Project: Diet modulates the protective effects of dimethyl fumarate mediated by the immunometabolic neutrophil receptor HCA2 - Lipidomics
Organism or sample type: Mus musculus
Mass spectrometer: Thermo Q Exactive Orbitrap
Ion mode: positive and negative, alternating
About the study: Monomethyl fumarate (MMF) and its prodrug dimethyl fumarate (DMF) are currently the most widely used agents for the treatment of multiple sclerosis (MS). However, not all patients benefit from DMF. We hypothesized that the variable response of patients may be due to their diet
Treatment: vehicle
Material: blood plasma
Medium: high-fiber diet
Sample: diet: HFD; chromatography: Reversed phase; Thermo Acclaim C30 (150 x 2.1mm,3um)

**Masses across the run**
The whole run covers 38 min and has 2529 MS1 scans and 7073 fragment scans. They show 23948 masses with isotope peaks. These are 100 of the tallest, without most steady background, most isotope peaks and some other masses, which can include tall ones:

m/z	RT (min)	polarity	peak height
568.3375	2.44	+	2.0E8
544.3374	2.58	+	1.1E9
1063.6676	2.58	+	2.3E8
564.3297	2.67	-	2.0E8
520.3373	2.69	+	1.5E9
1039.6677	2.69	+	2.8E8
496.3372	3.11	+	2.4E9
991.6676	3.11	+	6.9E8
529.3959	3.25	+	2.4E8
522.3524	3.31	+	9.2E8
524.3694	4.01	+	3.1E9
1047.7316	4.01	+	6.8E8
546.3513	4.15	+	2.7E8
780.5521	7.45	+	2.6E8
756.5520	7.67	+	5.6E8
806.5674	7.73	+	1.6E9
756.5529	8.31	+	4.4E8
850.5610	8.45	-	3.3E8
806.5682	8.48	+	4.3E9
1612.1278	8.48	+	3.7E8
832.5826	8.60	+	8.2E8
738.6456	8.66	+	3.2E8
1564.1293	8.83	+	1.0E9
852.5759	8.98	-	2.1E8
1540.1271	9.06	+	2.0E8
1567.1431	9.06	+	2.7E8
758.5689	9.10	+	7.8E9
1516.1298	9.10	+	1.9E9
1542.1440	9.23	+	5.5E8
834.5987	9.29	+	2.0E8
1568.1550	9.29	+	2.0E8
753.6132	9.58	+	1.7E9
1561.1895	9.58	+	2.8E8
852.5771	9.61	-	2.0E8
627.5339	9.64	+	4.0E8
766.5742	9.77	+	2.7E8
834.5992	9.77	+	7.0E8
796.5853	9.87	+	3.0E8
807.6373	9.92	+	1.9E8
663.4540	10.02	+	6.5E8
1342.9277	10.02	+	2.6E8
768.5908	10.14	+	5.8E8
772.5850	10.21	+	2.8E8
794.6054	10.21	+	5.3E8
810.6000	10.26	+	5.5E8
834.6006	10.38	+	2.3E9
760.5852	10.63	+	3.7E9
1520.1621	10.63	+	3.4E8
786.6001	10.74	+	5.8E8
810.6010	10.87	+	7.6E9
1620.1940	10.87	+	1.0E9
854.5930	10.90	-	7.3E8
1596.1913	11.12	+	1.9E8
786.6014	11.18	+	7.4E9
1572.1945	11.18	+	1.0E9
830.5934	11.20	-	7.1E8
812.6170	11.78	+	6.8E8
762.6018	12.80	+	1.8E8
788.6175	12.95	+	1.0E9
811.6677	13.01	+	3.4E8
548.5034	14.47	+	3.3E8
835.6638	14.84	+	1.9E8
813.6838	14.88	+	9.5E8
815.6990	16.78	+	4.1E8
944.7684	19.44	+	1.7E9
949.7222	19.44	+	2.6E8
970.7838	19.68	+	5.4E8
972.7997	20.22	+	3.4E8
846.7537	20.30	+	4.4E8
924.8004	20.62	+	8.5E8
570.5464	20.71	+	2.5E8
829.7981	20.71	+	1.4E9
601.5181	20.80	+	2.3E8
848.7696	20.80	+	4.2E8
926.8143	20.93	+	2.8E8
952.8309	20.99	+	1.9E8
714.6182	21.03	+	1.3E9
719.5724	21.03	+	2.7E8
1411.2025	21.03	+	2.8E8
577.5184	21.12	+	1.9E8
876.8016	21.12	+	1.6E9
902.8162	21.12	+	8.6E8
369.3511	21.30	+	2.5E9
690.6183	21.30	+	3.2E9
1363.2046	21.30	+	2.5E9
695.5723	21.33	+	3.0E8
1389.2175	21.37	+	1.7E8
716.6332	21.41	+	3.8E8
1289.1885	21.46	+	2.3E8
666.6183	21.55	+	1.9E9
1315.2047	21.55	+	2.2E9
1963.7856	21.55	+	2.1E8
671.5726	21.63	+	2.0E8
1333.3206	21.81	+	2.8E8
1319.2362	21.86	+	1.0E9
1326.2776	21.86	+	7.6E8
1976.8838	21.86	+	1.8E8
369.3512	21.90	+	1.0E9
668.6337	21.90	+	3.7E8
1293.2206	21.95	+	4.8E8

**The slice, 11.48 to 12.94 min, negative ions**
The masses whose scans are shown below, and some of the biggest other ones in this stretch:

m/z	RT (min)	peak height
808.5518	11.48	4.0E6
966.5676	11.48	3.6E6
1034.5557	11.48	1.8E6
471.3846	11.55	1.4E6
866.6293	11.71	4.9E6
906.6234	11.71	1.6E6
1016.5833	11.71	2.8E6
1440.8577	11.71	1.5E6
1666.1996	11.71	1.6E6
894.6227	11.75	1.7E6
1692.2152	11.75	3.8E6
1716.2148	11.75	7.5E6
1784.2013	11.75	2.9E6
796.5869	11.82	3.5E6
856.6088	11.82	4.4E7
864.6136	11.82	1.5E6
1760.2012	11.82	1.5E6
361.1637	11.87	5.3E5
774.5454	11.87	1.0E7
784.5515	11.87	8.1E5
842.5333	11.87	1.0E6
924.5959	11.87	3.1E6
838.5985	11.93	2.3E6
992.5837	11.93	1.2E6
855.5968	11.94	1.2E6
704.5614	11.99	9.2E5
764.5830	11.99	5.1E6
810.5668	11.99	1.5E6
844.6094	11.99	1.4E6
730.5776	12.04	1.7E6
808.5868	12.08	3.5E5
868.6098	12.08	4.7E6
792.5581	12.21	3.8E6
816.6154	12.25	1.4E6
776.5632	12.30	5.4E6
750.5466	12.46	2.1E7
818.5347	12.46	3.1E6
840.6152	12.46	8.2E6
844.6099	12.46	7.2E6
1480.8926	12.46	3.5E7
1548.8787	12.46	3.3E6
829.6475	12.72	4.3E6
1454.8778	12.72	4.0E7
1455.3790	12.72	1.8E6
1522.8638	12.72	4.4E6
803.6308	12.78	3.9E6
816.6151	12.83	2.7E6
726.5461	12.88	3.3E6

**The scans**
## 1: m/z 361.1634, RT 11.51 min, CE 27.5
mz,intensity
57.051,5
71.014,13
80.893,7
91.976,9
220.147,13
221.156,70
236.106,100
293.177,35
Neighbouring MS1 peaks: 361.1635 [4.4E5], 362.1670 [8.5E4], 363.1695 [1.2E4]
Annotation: Losses from the precursor: C2H8NO4P to 220.147. By mass alone: 71.014 C3H3O2-. Candidate ion formulas, none certain: C20H25O6-, score 0.49.

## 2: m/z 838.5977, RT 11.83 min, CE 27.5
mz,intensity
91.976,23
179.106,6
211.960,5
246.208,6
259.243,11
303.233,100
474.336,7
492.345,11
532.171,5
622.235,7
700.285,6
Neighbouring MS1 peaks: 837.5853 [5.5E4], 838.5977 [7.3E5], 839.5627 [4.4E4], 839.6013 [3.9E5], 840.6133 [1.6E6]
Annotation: Likely formula C46H84NO7P ([M+HCOO]-, ion C47H85NO9P-). Estimated probability 0.71. Class: Glycerophospholipids.
Peak formulas, by exact mass:
211.960: C3H3NO8P-
246.208: C13H28NO3-
259.243: C19H31-
303.233: C20H31O2-
474.336: C25H49NO5P-
492.345: C25H51NO6P-

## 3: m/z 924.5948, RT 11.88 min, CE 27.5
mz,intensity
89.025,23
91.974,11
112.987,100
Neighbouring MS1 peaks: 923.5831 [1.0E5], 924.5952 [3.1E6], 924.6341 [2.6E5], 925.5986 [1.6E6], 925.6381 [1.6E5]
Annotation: Ion formula probably C50H87NO12P-. This scan alone may not settle the call. Estimated probability 0.70.
Peak formulas, by exact mass:
89.025: C3H5O3-
112.987: C4HO4-

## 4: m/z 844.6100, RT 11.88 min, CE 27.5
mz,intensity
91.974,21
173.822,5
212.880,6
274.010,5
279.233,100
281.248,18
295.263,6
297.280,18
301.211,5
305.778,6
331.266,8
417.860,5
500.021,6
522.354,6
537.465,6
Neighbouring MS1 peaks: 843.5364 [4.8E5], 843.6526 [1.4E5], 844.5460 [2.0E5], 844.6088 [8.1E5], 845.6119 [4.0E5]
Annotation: Ion formula probably C46H87NO10P-. Estimated probability 0.66.
Peak formulas, by exact mass:
279.233: C18H31O2-
281.248: C18H33O2-
295.263: C19H35O2-
297.280: C19H37O2-
331.266: C22H35O2-
522.354: C26H53NO7P-
537.465: C30H66O5P-

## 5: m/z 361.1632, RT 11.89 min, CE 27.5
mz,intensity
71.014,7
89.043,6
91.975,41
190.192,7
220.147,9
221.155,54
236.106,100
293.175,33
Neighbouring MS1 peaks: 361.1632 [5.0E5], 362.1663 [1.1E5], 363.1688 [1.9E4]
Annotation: By mass alone: 71.014 C3H3O2-. Candidate ion formulas, none certain: C20H25O6-, score 0.35; C15H25N2O8-, score 0.08.

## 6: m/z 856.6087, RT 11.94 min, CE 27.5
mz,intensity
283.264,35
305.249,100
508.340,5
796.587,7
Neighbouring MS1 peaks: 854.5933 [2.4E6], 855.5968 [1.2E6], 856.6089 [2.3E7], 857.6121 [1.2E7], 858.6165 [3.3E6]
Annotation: Fragments are those of a phosphatidylcholine. Mass fits PC 18:0_20:3, C46H86NO8P, as [M+HCOO]-.
Peak formulas, by exact mass:
283.264: C18H35O2-
305.249: C20H33O2-
508.340: C25H51NO7P-
796.587: C45H83NO8P-

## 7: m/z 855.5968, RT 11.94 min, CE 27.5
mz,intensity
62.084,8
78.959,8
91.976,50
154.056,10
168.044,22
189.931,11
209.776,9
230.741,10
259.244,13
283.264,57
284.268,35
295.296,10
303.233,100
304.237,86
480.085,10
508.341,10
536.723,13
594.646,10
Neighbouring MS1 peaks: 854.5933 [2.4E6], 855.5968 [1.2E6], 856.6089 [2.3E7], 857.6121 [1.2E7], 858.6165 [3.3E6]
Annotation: Likely the lipid PC 38:4 (C46H84NO8P, [M+HCOO]-). What was isolated is the M+1 isotope of that ion. Estimated probability 0.75.

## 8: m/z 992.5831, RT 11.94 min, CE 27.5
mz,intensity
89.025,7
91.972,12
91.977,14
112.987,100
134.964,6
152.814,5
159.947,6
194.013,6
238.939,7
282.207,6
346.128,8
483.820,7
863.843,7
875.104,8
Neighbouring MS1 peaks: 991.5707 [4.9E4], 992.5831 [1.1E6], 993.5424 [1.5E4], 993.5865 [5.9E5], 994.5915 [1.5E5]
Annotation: Ion formula probably C51H88NNaO14P-. Another ion of the same compound would help confirm this. Estimated probability 0.70.
Peak formulas, by exact mass:
89.025: C3H5O3-

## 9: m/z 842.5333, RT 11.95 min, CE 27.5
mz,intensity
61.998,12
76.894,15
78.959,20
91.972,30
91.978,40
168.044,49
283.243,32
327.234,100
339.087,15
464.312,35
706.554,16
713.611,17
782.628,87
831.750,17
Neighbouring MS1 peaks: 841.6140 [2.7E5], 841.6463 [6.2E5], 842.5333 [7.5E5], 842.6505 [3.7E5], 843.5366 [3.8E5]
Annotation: Likely the lipid PE O-40:7 (C45H78NO7P, [M-H+HCOONa]-). Another ion of the same compound would help confirm this. Estimated probability 0.77.
Peak formulas, by exact mass:
78.959: O3P-

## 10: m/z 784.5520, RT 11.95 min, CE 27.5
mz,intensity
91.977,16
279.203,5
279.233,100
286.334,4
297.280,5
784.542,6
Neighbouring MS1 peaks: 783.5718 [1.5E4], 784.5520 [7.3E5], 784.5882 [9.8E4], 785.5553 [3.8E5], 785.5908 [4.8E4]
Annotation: Tentatively CCCCCC=CCC=CCCCCCCCC(=O)OC(COC(=O)CCCCCCCCCCCCCCC)COP(=O)(O)OCCNC(=O)CCC or a related isomer (C43H80NO9P, [M-H]-). Estimated probability 0.51. Class: Glycerophospholipids.
Peak formulas, by exact mass:
279.233: C18H31O2-
297.280: C19H37O2-
Structure candidates for C43H80NO9P [M-H]-, most likely first:
0.06 CCCCCC=CCC=CCCCCCCCC(=O)OC(COC(=O)CCCCCCCCCCCCCCC)COP(=O)(O)OCCNC(=O)CCC
0.06 CCCCCC=CCC=CCCCCCCCC(=O)OC(COC(C)=O)COP(=O)(O)OCCNC(=O)CCCCCCCCCCCCCCCCC
0.04 CCCCCC=CCC=CCCCCCCCC(=O)OCC(COP(=O)(O)OCCNC(=O)CCCCCCCCCCCCCCCCC)OC(C)=O
0.84 none of these

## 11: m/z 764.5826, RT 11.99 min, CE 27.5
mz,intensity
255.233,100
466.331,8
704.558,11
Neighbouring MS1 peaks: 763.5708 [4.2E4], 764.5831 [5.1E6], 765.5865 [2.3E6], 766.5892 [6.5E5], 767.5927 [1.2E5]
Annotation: Likely formula C40H82NO7P ([M+HCOO]-, ion C41H83NO9P-). Estimated probability 0.98. Class: Glycerophospholipids.
Peak formulas, by exact mass:
255.233: C16H31O2-
466.331: C23H49NO6P-
704.558: C39H79NO7P-

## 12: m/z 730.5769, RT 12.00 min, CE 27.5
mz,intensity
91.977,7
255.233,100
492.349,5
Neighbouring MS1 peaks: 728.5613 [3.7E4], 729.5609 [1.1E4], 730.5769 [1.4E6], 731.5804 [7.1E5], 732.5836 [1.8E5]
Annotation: Likely formula C41H82NO7P ([M-H]-, ion C41H81NO7P-). Estimated probability 0.91. Class: Glycerophospholipids.
Peak formulas, by exact mass:
255.233: C16H31O2-
492.349: C25H51NO6P-

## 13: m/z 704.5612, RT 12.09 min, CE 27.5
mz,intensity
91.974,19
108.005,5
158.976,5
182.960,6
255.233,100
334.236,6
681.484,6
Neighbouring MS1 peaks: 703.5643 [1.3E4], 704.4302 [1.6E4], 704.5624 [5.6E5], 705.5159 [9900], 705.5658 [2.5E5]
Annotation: A weak lead: PE O-34:0, C39H80NO7P, [M-H]-. Estimated probability 0.60.
Peak formulas, by exact mass:
255.233: C16H31O2-

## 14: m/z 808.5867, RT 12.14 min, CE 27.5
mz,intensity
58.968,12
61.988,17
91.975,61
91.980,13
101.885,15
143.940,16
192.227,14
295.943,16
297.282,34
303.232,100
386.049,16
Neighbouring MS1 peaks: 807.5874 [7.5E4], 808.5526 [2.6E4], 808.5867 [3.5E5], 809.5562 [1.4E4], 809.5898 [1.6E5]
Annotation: Ion formula probably C46H83NO8P-. Estimated probability 0.83. Class: Glycerophospholipids.
Peak formulas, by exact mass:
297.282: C19H37O2-
303.232: C20H31O2-

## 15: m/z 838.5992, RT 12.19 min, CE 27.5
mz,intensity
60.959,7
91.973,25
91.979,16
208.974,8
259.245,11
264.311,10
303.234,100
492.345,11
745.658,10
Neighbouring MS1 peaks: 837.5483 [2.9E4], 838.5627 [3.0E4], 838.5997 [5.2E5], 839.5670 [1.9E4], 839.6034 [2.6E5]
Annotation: Likely formula C46H84NO7P ([M+HCOO]-, ion C47H85NO9P-). Estimated probability 0.71. Class: Glycerophospholipids.
Peak formulas, by exact mass:
259.245: C19H31-
303.234: C20H31O2-
492.345: C25H51NO6P-

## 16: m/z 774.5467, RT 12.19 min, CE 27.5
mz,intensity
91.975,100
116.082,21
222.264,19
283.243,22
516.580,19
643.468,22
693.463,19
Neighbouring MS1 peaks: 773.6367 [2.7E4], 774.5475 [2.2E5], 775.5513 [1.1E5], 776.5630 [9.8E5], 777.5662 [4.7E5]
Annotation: This mass peaks at the same time as that of scan 9, and together they fit one molecule, C45H78NO7P, as [M-H+HCOONa]- there and [M-H]- here. So this ion is probably C45H77NO7P-.

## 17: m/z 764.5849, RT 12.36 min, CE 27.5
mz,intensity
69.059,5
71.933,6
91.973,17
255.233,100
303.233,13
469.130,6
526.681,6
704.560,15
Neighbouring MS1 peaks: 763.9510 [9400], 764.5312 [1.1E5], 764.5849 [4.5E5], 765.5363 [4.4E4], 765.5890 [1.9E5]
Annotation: The ion is C41H83NO9P-. Estimated probability 0.99. Class: Glycerophospholipids.
Peak formulas, by exact mass:
255.233: C16H31O2-
303.233: C20H31O2-
704.560: C39H79NO7P-

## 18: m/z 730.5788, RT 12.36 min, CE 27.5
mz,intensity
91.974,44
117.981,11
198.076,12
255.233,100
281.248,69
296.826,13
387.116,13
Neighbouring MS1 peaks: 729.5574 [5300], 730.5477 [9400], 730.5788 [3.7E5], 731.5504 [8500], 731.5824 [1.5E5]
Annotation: Candidate ion formulas, none certain: C41H80NO9-, score 0.29.

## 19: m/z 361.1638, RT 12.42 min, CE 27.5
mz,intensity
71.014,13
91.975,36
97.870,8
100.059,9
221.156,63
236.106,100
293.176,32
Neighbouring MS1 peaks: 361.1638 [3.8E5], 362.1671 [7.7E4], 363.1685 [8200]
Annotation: Likely formula C17H26O4 ([M-H+HCOONa]-, ion C18H26NaO6-). Another ion of the same compound would help confirm this. Estimated probability 0.82.
Peak formulas, by exact mass:
71.014: C3H3O2-
221.156: C14H21O2-

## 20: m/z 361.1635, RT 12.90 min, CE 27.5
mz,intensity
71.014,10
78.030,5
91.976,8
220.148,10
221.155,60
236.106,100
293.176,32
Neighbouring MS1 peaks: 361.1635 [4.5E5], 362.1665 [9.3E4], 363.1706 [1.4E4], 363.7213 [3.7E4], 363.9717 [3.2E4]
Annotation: Likely formula C17H26O4 ([M-H+HCOONa]-, ion C18H26NaO6-). Another ion of the same compound would help confirm this. Estimated probability 0.87.
Peak formulas, by exact mass:
71.014: C3H3O2-
221.155: C14H21O2-

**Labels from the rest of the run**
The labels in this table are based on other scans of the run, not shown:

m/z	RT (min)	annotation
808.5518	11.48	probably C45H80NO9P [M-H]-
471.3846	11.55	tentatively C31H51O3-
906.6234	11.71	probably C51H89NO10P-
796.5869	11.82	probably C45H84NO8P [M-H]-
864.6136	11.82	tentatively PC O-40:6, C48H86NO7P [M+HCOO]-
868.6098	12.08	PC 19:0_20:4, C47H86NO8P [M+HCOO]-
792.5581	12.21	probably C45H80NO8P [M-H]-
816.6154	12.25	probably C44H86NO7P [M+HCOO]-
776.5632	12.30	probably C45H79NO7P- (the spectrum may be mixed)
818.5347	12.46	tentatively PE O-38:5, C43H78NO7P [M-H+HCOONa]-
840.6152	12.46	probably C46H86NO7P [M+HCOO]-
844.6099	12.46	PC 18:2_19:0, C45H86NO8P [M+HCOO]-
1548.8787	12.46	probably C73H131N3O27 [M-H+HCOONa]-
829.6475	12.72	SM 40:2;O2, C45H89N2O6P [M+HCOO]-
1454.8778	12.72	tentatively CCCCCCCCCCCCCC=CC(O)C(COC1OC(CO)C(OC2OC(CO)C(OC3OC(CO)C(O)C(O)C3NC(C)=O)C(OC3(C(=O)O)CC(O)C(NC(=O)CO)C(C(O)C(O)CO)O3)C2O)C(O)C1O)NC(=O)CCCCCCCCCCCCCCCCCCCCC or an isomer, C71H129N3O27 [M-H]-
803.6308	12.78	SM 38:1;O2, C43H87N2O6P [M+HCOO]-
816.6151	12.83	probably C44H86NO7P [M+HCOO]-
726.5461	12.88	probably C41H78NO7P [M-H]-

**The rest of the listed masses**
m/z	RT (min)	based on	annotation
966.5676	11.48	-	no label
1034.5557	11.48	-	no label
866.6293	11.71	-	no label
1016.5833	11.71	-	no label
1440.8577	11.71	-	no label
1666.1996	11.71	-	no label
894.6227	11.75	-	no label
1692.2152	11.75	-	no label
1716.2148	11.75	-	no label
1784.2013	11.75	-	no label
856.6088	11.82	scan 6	PC 18:0_20:3, C46H86NO8P [M+HCOO]-
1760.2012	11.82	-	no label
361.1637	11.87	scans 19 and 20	probably C17H26O4 [M-H+HCOONa]-
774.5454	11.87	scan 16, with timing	probably [M-H]- of the molecule that gives 842.5333 (likely PE O-40:7)
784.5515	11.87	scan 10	tentatively CCCCCC=CCC=CCCCCCCCC(=O)OC(COC(=O)CCCCCCCCCCCCCCC)COP(=O)(O)OCCNC(=O)CCC or an isomer, C43H80NO9P [M-H]-
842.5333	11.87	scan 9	likely PE O-40:7, C45H78NO7P [M-H+HCOONa]-
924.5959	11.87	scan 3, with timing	tentatively C50H87NO12P-, though it may just be [M+HCOO+HCOONa]- of the molecule that gives 856.6088 (PC 18:0_20:3)
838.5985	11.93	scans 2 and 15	probably C46H84NO7P [M+HCOO]-
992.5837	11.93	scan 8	tentatively C51H88NNaO14P-
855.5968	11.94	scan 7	perhaps an isotope peak of C47H85NO10P-
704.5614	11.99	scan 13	tentatively PE O-34:0, C39H80NO7P [M-H]-
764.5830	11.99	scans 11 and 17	probably C40H82NO7P [M+HCOO]-
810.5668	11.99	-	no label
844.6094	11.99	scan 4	tentatively C46H87NO10P-
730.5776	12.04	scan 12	probably C41H82NO7P [M-H]-
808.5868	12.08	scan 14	tentatively C46H83NO8P-
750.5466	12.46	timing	probably [M-H]- of the molecule that gives 818.5347 (tentatively PE O-38:5)
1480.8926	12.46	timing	probably [M-H]- of the molecule that gives 1548.8787 (C73H131N3O27)
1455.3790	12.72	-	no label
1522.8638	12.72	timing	probably [M-H+HCOONa]- of the molecule that gives 1454.8778 (C71H129N3O27)

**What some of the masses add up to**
- At 11.87 min, 2 masses probably come from one molecule, likely PE O-40:7 (C45H78NO7P): 842.5333 [M-H+HCOONa]- and 774.5454 [M-H]-.
- At 12.46 min, 2 masses probably come from one molecule, tentatively PE O-38:5 (C43H78NO7P): 818.5347 [M-H+HCOONa]- and 750.5466 [M-H]-.
- At 12.46 min, 2 masses probably come from one molecule, C73H131N3O27: 1548.8787 [M-H+HCOONa]- and 1480.8926 [M-H]-.
- At 12.72 min, 2 masses probably come from one molecule, tentatively CCCCCCCCCCCCCC=CC(O)C(COC1OC(CO)C(OC2OC(CO)C(OC3OC(CO)C(O)C(O)C3NC(C)=O)C(OC3(C(=O)O)CC(O)C(NC(=O)CO)C(C(O)C(O)CO)O3)C2O)C(O)C1O)NC(=O)CCCCCCCCCCCCCCCCCCCCC or an isomer (C71H129N3O27): 1454.8778 [M-H]- and 1522.8638 [M-H+HCOONa]-.